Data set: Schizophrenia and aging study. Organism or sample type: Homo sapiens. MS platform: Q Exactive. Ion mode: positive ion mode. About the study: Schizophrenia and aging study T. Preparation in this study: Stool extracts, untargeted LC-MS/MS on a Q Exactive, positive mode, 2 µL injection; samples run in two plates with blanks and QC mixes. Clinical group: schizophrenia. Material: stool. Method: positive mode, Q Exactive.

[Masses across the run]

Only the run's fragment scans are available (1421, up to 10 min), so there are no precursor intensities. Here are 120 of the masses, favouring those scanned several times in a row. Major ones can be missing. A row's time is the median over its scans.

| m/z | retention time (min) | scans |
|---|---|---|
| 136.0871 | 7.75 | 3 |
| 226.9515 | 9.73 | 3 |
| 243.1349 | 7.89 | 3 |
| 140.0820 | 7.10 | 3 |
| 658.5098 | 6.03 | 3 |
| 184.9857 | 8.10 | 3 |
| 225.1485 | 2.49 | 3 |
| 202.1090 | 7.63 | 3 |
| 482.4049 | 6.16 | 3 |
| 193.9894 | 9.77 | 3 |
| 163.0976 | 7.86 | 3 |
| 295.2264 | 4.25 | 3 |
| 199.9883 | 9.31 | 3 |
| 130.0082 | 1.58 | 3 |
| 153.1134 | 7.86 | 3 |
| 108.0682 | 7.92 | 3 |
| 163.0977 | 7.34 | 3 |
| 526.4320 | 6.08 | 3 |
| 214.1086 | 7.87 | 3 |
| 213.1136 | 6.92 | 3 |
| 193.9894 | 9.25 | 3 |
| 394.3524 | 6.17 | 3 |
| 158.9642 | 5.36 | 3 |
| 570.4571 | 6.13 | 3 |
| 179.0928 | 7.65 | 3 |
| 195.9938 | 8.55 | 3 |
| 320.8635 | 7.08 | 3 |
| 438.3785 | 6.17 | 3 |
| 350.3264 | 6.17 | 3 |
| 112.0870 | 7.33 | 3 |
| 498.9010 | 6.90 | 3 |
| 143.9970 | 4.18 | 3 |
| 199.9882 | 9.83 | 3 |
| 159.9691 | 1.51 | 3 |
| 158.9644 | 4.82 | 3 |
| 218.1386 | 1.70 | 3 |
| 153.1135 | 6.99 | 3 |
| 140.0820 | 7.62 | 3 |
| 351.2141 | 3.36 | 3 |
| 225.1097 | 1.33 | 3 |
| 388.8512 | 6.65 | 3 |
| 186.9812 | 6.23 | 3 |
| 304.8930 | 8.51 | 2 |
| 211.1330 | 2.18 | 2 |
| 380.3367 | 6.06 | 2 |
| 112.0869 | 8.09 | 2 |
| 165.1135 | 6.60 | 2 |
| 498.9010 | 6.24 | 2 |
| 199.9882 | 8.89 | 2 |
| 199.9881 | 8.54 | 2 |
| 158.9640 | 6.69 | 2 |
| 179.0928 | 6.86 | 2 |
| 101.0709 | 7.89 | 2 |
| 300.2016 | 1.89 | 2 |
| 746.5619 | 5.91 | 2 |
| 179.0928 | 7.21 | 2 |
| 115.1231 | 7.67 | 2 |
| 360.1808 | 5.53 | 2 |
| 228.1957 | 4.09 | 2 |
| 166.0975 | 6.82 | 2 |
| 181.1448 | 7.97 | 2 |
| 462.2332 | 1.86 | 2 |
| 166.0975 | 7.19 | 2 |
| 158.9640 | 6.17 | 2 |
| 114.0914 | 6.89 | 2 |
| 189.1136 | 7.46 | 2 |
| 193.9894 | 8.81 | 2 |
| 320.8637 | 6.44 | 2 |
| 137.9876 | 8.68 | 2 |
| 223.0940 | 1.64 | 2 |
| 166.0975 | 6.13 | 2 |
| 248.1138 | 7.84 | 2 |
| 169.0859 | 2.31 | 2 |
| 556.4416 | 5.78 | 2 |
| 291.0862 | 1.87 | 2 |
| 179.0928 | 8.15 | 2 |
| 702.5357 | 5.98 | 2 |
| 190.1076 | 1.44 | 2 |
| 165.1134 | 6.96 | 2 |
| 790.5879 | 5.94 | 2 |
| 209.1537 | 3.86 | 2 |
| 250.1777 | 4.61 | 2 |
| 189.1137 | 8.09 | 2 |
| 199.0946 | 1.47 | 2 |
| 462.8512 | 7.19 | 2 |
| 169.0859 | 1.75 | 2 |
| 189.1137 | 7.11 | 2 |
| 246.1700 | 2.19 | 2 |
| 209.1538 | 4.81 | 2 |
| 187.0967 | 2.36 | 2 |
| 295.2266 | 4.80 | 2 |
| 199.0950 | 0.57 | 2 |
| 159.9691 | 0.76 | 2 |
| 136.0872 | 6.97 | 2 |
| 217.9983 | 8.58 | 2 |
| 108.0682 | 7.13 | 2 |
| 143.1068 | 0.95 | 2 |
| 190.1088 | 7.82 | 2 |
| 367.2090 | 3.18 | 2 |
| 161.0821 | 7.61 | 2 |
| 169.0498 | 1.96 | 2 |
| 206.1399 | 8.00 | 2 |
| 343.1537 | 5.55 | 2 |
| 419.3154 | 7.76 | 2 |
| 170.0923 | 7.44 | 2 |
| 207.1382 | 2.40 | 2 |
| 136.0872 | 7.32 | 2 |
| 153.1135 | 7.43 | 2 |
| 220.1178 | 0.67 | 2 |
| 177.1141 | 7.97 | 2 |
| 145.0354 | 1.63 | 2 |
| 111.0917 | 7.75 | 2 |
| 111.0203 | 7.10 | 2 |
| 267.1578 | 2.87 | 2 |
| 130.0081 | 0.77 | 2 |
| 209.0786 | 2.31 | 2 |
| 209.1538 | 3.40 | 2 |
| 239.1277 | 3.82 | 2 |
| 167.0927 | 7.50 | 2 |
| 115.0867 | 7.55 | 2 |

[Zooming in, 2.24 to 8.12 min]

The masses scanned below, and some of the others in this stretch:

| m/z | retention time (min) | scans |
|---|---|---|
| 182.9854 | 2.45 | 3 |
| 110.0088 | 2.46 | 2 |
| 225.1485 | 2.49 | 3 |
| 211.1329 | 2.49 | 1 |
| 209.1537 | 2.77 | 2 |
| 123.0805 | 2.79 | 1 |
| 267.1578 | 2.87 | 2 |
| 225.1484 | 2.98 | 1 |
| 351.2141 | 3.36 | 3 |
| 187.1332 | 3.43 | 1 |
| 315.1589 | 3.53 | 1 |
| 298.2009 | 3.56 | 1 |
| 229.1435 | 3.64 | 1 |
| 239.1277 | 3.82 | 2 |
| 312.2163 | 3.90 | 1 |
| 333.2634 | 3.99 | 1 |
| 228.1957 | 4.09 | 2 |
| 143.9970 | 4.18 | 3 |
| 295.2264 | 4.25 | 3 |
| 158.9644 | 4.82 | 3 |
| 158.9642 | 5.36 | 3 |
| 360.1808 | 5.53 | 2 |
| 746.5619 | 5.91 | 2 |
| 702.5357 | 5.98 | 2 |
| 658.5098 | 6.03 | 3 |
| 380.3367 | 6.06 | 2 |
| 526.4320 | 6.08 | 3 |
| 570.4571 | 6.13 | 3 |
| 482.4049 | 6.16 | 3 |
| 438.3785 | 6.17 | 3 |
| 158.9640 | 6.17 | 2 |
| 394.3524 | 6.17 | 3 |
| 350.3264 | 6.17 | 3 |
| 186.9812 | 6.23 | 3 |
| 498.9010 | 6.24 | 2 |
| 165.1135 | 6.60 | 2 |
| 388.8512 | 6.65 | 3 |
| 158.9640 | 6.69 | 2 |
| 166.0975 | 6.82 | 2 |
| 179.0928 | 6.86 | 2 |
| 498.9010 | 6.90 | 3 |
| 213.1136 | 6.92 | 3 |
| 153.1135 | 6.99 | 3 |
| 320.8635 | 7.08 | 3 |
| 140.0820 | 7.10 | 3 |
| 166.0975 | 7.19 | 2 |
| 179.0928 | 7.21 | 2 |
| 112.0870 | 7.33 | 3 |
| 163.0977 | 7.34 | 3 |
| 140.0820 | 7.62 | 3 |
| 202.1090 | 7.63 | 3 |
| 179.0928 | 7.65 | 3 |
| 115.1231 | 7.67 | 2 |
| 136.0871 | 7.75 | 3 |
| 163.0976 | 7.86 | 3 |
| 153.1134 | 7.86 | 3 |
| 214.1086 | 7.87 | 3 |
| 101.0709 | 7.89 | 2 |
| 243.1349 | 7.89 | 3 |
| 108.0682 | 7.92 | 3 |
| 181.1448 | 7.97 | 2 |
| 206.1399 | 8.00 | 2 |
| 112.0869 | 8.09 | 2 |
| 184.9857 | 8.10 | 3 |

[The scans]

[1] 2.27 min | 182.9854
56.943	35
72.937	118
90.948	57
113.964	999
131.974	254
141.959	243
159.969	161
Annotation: Reads as inorganic or metal-containing ion.

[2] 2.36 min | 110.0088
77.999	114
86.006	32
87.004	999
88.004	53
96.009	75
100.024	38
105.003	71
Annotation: Reads as magnesium adduct ion (MgC3H4NO2+).

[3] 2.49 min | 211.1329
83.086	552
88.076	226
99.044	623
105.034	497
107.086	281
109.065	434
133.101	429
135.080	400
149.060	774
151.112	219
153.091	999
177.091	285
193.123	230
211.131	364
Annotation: Ion formula C12H19O3+; adduct and structure open.

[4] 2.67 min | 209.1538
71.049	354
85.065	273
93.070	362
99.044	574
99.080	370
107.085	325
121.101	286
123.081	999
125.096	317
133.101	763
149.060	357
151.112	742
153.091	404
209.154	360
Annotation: Ion formula C13H21O2+; adduct and structure open.

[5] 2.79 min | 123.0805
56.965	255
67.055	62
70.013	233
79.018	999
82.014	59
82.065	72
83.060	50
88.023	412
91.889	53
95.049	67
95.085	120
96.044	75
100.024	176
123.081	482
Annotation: Assigned ions: 95.085 C7H11+, 95.049 C6H7O+, 79.018 C5H3O+, 67.055 C5H7+. Likely formula C8H10O ([M+H]+, ion C8H11O+).

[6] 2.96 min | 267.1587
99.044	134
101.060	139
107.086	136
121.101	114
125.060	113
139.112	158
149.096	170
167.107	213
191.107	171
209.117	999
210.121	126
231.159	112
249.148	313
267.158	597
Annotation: Assigned product ions: 249.148 C15H21O3+, 209.117 C12H17O3+, 167.107 C10H15O2+. Ion formula C15H23O4+; adduct and structure open.

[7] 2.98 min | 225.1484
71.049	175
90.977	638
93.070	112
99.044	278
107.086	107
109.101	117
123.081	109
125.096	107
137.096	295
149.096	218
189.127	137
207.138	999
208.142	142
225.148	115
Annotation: Assigned product ions: 207.138 C13H19O2+, 189.127 C13H17O+, 149.096 C10H13O+, 137.096 C9H13O+, 99.044 C5H7O2+, 71.049 C4H7O+. Likely formula C13H20O3 ([M+H]+, ion C13H21O3+).

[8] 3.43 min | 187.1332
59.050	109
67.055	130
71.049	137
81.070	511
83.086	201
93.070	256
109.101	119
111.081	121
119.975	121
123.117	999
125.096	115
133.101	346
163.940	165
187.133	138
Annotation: Assigned ions: 123.117 C9H15+, 81.070 C6H9+. Likely formula C10H18O3 ([M+H]+, ion C10H19O3+).

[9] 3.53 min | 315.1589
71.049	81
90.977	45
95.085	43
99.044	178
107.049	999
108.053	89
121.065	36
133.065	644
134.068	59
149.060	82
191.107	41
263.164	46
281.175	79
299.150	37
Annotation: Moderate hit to Platyphyllonol, c1cc(O)ccc1CCC(O)CC(=O)CCc1ccc(O)cc1; C19H22O4 as [M+H]+. The formula is firmer than the structure. Belongs to Diarylheptanoids.

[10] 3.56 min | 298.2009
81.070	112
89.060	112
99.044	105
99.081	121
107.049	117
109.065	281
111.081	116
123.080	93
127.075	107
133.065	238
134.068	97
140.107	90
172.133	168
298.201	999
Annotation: Ion formula C16H28NO4+; adduct and structure open.

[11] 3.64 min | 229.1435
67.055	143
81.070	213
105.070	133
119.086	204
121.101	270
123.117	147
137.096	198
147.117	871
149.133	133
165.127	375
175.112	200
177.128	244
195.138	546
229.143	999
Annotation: Ion formula C12H21O4+; adduct and structure open.

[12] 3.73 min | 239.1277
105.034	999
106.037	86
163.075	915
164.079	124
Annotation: Likely formula C13H18O4 ([M+H]+, ion C13H19O4+). Likely class: Benzene and substituted derivatives.

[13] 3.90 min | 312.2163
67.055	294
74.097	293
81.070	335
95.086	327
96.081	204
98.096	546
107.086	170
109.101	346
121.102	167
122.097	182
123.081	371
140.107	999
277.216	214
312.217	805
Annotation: The ion is best explained as C17H30NO4+.

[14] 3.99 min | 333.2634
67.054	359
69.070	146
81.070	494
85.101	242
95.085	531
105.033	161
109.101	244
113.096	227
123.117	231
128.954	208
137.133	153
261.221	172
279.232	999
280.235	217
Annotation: Assigned ions: 279.232 C18H31O2+, 95.085 C7H11+, 81.070 C6H9+. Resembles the [M+H]+ spectrum of FA 18:1;O2 (m/z 315.2530); the precursor differs by +H2O. 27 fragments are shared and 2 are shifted. Ion formula C18H37O5+. The formula is firmer than the structure.

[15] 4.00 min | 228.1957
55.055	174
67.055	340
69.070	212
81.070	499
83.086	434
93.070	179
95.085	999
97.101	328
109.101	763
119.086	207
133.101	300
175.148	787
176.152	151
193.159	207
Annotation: Assigned ions: 175.148 C13H19+, 109.101 C8H13+, 95.085 C7H11+. Ion formula C13H26NO2+; adduct and structure open. Likely class: Fatty Acyls.

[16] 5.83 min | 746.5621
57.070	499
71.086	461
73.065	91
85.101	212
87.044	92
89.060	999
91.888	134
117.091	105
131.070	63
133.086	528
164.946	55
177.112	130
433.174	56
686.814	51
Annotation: Fragments: 133.086 C6H13O3+, 89.060 C4H9O2+, 71.086 C5H11+, 57.070 C4H9+. Likely formula C37H76O13 ([M+NH4]+, ion C37H80NO13+). Likely class: Organooxygen compounds.

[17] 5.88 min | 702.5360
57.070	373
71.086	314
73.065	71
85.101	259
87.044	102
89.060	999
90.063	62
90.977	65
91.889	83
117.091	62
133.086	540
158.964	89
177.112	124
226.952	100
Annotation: Assigned ions: 133.086 C6H13O3+, 89.060 C4H9O2+, 57.070 C4H9+. Likely formula C35H72O12 ([M+NH4]+, ion C35H76NO12+). Likely class: Organooxygen compounds.

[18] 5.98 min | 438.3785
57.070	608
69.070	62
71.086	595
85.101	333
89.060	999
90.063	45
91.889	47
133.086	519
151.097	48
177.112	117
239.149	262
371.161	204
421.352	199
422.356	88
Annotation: Fragments: 239.149 C10H23O6+, 85.101 C6H13+, 71.086 C5H11+, 57.070 C4H9+. Likely formula C23H48O6 ([M+NH4]+, ion C23H52NO6+). Likely class: Organooxygen compounds.

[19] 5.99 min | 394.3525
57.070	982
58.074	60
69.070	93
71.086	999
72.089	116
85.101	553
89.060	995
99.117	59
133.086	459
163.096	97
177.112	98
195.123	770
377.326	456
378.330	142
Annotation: Likely formula C21H44O5 ([M+NH4]+, ion C21H48NO5+). Likely class: Organooxygen compounds.

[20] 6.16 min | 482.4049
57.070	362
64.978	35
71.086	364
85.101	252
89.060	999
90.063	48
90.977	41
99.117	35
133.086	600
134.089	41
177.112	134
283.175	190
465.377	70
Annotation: Likely formula C25H52O7 ([M+NH4]+, ion C25H56NO7+). Likely class: Organooxygen compounds.

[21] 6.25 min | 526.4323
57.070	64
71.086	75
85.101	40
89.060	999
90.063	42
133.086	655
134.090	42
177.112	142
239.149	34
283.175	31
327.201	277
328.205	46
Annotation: Likely formula C27H56O8 ([M+NH4]+, ion C27H60NO8+). Likely class: Organooxygen compounds.
Candidates for C27H56O8 [M+NH4]+, with the chance of each: CCCCCCCCCCCCCOCCOCCOCCOCCOCCOCCOCCO 0.19 | CCCCCCCCCCCC(C)OCCOCCOCCOCCOCCOCCOCCO (in silico) 0.10 | something else 0.71

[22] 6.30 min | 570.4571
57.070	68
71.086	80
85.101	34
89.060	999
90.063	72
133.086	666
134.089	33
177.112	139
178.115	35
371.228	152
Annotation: Likely formula C29H60O9 ([M+NH4]+, ion C29H64NO9+). Likely class: Organooxygen compounds.
Candidates for C29H60O9 [M+NH4]+, with the chance of each: CCCCCCCCCCCC(C)OCCOCCOCCOCCOCCOCCOCCOCCO 0.26 | CCCCCCCCCCCCCOCCOCCOCCOCCOCCOCCOCCOCCO 0.14 | CCCCCCCCCCC(CC)OCCOCCOCCOCCOCCOCCOCCOCCO (in silico) 0.04 | CCCCCCC(CCCCCC)OCCOCCOCCOCCOCCOCCOCCOCCO (in silico) 0.03 | something else 0.53

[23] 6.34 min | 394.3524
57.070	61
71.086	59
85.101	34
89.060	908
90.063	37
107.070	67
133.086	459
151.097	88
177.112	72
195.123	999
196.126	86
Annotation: Likely formula C21H44O5 ([M+NH4]+, ion C21H48NO5+). Likely class: Organooxygen compounds.
Candidates for C21H44O5 [M+NH4]+, with the chance of each: 2-[2-[2-(2-tridecoxyethoxy)ethoxy]ethoxy]ethanol, CCCCCCCCCCCCCOCCOCCOCCOCCO 0.13 | 2-[2-[2-(2-tridecan-7-yloxyethoxy)ethoxy]ethoxy]ethanol, CCCCCCC(CCCCCC)OCCOCCOCCOCCO 0.06 | CCCCCCCCCCCC(C)OCCOCCOCCOCCO (in silico) 0.04 | something else 0.77

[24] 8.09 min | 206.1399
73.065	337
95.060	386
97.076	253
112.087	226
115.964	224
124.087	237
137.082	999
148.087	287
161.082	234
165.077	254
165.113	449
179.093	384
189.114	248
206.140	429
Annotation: Tentative composition C10H16N5+.

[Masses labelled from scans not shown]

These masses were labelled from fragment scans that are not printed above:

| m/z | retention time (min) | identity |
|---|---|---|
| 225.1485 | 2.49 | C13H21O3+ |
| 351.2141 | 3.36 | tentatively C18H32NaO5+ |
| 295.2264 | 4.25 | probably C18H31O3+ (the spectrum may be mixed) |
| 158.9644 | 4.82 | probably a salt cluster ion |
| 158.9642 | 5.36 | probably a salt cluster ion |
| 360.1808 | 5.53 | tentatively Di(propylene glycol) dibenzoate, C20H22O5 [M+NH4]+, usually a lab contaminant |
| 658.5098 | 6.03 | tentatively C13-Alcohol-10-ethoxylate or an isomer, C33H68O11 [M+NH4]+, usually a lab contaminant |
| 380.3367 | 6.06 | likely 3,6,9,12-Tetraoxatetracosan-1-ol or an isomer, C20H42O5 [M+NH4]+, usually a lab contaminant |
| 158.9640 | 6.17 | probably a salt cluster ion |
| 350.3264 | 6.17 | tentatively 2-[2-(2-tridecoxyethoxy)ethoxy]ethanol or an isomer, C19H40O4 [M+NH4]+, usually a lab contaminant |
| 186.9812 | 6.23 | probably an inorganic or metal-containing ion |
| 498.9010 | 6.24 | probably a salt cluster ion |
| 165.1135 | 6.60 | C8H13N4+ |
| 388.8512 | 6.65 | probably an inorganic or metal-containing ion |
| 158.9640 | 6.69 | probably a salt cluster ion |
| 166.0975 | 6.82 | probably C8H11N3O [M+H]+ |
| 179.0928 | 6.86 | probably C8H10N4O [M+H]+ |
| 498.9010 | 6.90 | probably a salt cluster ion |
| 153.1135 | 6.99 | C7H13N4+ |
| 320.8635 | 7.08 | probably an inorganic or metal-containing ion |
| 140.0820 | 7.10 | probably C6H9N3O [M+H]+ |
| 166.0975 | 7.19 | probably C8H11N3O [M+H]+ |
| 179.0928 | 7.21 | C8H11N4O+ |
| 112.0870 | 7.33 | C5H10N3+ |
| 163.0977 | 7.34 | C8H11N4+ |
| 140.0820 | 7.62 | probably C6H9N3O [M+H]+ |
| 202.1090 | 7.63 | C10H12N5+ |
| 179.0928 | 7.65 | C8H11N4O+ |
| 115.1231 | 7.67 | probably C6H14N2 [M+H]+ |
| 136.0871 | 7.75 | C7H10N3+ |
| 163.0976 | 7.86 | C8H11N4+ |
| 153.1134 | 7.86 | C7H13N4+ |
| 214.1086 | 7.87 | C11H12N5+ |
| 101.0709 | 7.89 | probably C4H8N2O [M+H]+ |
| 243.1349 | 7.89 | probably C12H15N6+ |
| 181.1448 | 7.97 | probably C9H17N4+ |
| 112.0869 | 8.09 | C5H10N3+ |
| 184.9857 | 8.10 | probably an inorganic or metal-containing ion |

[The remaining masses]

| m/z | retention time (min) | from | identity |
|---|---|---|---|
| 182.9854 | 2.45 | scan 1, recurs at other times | probably an inorganic or metal-containing ion (perhaps background, or a peak's tail) |
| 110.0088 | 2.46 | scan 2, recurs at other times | probably a magnesium adduct ion (perhaps background, or a peak's tail) |
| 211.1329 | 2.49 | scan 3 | C12H19O3+ |
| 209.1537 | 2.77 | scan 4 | C13H21O2+ |
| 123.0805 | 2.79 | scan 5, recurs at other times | probably C8H10O [M+H]+ (perhaps background, or a peak's tail) |
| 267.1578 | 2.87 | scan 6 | C15H23O4+ |
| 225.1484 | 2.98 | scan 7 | probably C13H20O3 [M+H]+ |
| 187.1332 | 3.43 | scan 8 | probably C10H18O3 [M+H]+ |
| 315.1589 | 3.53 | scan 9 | tentatively Platyphyllonol or an isomer, C19H22O4 [M+H]+ |
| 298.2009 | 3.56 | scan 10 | C16H28NO4+ |
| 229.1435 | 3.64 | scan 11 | C12H21O4+ |
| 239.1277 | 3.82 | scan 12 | probably C13H18O4 [M+H]+ |
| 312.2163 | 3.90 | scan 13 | C17H30NO4+ |
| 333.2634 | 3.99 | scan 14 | C18H37O5+ |
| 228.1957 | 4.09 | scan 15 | C13H26NO2+ |
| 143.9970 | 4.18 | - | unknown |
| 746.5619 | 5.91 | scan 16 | probably C37H76O13 [M+NH4]+ |
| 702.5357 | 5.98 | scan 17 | probably C35H72O12 [M+NH4]+ |
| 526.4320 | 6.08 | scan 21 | probably C27H56O8 [M+NH4]+, in a PEG-type series, so probably a contaminant |
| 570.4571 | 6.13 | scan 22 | probably C29H60O9 [M+NH4]+, in a PEG-type series, so probably a contaminant |
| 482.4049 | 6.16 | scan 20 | probably C25H52O7 [M+NH4]+, in a PEG-type series, so probably a contaminant |
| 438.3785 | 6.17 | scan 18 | probably C23H48O6 [M+NH4]+, in a PEG-type series, so probably a contaminant |
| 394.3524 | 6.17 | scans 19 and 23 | probably C21H44O5 [M+NH4]+, in a PEG-type series, so probably a contaminant |
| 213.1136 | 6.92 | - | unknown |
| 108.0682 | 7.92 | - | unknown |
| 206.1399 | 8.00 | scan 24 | tentatively C10H16N5+ |